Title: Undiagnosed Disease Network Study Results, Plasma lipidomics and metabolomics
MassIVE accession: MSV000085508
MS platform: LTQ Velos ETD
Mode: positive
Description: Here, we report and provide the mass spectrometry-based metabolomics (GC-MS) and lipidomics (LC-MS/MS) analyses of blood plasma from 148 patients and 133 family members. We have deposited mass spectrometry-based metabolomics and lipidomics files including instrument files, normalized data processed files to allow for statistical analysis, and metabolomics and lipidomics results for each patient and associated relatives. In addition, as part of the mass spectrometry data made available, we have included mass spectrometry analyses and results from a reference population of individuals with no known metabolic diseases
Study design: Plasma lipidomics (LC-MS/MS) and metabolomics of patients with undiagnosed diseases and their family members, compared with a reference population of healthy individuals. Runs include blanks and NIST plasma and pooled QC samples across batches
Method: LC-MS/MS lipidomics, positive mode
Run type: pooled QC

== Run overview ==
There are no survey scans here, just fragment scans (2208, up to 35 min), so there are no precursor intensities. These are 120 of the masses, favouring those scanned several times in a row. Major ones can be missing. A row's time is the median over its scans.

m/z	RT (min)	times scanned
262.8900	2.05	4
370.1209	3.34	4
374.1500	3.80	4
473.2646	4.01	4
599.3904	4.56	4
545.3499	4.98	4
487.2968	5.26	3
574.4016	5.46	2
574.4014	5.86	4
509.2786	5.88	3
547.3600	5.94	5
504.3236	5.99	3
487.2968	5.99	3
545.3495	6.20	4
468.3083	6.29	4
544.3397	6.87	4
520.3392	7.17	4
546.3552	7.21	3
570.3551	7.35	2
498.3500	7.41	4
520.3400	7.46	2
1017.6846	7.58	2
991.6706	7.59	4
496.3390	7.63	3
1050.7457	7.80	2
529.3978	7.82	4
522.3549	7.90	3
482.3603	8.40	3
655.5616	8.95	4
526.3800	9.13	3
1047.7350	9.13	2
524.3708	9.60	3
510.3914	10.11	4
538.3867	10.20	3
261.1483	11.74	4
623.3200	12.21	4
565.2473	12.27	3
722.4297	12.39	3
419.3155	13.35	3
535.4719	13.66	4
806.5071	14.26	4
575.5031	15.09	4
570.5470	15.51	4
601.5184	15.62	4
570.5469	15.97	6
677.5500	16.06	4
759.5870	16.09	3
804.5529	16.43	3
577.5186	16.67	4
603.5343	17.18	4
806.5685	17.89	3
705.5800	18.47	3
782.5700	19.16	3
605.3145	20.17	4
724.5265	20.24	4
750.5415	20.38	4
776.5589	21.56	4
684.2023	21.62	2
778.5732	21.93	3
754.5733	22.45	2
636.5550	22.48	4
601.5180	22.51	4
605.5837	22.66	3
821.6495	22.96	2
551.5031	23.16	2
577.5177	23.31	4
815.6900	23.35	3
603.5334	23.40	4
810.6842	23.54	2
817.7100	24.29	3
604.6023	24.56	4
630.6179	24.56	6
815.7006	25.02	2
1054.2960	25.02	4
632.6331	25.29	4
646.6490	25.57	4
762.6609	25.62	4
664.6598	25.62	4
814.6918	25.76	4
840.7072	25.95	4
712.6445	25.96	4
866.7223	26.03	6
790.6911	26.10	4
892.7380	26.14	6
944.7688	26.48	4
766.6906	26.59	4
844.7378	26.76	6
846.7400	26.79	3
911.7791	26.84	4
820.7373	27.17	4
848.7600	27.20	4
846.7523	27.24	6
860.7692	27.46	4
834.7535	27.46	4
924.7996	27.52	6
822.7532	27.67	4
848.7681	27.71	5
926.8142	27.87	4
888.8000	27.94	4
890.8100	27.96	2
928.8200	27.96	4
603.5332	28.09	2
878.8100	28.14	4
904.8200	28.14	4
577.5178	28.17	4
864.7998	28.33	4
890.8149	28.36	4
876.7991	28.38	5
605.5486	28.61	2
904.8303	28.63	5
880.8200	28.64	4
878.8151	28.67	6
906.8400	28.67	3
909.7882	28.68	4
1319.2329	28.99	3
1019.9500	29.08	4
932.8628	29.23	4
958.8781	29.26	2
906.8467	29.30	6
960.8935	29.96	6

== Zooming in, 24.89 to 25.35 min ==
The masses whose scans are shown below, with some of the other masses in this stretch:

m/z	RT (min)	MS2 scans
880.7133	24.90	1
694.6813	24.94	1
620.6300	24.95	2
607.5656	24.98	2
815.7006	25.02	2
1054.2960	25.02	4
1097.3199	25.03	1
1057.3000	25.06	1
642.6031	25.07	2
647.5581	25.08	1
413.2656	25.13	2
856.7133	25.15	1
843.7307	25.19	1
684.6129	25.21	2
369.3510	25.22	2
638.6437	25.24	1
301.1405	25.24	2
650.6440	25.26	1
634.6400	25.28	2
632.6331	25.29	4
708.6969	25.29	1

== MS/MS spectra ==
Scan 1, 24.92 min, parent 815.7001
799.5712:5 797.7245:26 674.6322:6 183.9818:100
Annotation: Ion formula C47H96N2O6P+; adduct and structure open. A better scan would help confirm this. Some main peaks are unassigned, so the spectrum may be mixed.

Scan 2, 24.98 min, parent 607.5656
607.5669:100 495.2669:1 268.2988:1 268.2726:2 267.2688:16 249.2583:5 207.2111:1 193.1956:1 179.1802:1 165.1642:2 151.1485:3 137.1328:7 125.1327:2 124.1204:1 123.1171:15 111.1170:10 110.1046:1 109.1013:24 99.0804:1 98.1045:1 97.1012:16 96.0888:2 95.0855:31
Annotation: Ion formula C39H75O4+; adduct and structure open. Class: Glycerolipids.
Fragment ions: 607.5669: precursor; 267.2688: C18H35O+; 249.2583: C18H33+; 165.1642: C12H21+; 151.1485: C11H19+; 137.1328: C10H17+; 125.1327: C9H17+; 123.1171: C9H15+; 111.1170: C8H15+; 109.1013: C8H13+; 97.1012: C7H13+; 95.0855: C7H11+

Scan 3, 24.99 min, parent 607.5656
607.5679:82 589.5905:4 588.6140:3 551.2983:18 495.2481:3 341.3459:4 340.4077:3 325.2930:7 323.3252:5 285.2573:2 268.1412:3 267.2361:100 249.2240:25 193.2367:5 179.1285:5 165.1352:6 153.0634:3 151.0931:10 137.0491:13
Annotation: Ion formula C39H75O4+; adduct and structure open. A better scan would help confirm this. Some main peaks are unassigned, so the spectrum may be mixed.

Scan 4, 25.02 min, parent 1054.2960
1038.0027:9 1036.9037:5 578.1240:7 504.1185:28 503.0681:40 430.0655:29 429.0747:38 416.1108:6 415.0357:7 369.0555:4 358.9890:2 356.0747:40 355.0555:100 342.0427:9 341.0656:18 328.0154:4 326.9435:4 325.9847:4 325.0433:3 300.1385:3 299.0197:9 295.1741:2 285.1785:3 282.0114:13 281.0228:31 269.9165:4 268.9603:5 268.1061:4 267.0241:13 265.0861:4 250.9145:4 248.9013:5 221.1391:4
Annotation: Reads as siloxane background ion. A better scan would help confirm this.

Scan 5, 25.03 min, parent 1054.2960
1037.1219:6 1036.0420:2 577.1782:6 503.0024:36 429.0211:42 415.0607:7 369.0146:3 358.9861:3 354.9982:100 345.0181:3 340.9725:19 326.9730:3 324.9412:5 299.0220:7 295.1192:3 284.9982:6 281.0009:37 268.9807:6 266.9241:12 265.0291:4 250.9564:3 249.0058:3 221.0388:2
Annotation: Reads as siloxane background ion. A better scan would help confirm this.

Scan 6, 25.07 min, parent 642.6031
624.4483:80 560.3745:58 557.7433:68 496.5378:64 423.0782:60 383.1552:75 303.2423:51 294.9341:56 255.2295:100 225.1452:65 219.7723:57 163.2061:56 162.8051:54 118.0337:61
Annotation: Tentative composition C39H80NO5+.

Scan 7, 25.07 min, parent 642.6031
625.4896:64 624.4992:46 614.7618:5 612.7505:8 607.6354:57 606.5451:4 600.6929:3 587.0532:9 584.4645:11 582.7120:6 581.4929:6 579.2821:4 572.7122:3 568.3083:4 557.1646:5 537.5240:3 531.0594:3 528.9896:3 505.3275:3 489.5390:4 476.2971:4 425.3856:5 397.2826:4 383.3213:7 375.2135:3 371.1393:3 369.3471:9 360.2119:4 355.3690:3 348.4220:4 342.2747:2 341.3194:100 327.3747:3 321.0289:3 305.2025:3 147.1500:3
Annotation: Tentative composition C39H80NO5+.

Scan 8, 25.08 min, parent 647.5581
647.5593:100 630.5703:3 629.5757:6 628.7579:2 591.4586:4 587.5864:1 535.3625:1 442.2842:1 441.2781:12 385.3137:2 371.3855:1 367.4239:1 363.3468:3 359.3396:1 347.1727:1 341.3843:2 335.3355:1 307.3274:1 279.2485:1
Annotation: Ion formula C39H76NaO5+; adduct and structure open. A better scan would help confirm this.

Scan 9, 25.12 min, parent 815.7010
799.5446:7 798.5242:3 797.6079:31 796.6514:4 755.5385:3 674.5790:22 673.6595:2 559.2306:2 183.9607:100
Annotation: Tentative composition C47H96N2O6P+. A better scan would help confirm this. Some main peaks are unassigned, so the spectrum may be mixed.

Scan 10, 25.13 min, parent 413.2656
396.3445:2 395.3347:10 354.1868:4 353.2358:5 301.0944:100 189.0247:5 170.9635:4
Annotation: Ion formula C24H38NaO4+; adduct and structure open. This ion alone may not settle the call. Some main peaks are unassigned, so the spectrum may be mixed.

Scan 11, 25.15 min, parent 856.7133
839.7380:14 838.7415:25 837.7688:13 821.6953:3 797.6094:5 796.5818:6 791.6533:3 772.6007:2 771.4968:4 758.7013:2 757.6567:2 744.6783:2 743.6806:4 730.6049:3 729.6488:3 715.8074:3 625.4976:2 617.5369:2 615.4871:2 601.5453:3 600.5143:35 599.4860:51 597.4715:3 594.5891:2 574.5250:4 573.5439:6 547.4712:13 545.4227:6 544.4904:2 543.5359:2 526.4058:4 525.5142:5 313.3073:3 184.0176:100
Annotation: Tentative composition C50H99NO7P+. A better scan would help confirm this.

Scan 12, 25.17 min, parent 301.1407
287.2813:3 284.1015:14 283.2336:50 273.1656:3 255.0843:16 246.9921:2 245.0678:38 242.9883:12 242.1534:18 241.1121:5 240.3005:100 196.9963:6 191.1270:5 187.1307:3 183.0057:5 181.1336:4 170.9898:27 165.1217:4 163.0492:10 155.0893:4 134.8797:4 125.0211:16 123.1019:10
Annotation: Ion formula C16H22NaO4+; adduct and structure open. This ion alone may not settle the call. Some main peaks are unassigned, so the spectrum may be mixed.

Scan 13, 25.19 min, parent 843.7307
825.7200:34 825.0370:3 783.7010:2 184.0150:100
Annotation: Likely the lipid SM 44:1;O2 (C49H99N2O6P, [M+H]+). A better scan would help confirm this.
Fragment ions: 825.7200: C49H98N2O5P+ (H2O lost); 184.0150: C7H7NO3P+

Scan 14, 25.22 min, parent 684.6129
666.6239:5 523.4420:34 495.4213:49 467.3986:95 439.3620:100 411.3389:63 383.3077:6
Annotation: Tentative composition C41H82NO6+.

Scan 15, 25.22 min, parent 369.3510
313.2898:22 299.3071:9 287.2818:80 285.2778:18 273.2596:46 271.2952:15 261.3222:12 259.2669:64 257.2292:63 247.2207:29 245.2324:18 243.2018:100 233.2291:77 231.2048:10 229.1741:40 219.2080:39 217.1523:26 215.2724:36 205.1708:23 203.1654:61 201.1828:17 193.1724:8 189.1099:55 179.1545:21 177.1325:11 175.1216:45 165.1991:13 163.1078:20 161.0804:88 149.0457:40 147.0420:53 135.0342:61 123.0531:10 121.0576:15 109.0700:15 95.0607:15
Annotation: Ion formula C27H45+; adduct and structure open. A better scan would help confirm this. Some main peaks are unassigned, so the spectrum may be mixed.

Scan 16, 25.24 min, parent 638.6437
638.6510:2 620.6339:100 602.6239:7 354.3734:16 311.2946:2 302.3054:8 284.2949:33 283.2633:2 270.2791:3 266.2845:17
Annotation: Likely the lipid Cer 41:0;O2 (C41H83NO3, [M+H]+).
Fragment ions: 638.6510: precursor; 620.6339: C41H82NO2+ (H2O lost); 602.6239: C41H80NO+ (2 H2O lost); 354.3734: C23H48NO+; 302.3054: C18H40NO2+; 284.2949: C18H38NO+; 266.2845: C18H36N+

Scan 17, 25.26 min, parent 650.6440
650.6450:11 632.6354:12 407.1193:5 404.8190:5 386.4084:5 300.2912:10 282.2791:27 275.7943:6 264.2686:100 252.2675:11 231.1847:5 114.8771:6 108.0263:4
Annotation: Fragments are those of a ceramide. Mass fits Cer 18:1;O2/24:0, C42H83NO3, as [M+H]+.
Fragment ions: 650.6450: precursor; 632.6354: C42H82NO2+ (H2O lost); 282.2791: C18H36NO+; 264.2686: C18H34N+

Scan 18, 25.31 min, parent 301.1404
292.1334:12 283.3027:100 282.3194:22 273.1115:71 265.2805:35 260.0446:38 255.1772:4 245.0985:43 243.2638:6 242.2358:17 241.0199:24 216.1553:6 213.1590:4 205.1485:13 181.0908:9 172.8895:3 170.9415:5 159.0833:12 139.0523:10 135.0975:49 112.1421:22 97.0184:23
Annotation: Ion formula C16H22NaO4+; adduct and structure open. This ion alone may not settle the call. Some main peaks are unassigned, so the spectrum may be mixed.

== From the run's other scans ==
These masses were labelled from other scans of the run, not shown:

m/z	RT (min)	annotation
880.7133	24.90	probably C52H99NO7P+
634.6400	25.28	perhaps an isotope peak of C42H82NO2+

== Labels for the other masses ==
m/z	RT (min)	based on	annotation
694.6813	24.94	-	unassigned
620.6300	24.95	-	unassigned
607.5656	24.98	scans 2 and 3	C39H75O4+
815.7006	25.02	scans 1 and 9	probably C47H96N2O6P+ (the spectrum may be mixed)
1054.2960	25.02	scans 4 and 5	probably a siloxane background ion
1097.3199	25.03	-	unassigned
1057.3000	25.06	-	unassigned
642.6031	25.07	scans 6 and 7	tentatively C39H80NO5+
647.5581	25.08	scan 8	probably C39H76NaO5+
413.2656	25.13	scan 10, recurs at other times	probably C24H38NaO4+ (the spectrum may be mixed) (perhaps background, or a peak's tail)
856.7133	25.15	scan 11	tentatively C50H99NO7P+
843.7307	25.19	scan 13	likely SM 44:1;O2, C49H99N2O6P [M+H]+
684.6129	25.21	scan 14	tentatively C41H82NO6+
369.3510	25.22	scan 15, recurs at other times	probably C27H45+ (the spectrum may be mixed) (perhaps background, or a peak's tail)
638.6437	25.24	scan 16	likely Cer 41:0;O2, C41H83NO3 [M+H]+
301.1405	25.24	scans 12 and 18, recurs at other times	probably C16H22NaO4+ (the spectrum may be mixed) (perhaps background, or a peak's tail)
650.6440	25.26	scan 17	Cer 18:1;O2/24:0, C42H83NO3 [M+H]+
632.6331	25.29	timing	probably [M+H-H2O]+ of the molecule that gives 650.6440 (Cer 18:1;O2/24:0)
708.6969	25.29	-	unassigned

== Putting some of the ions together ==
- At 25.26 min, 2 masses probably come from one molecule, Cer 18:1;O2/24:0 (C42H83NO3): 650.6440 [M+H]+ and 632.6331 [M+H-H2O]+.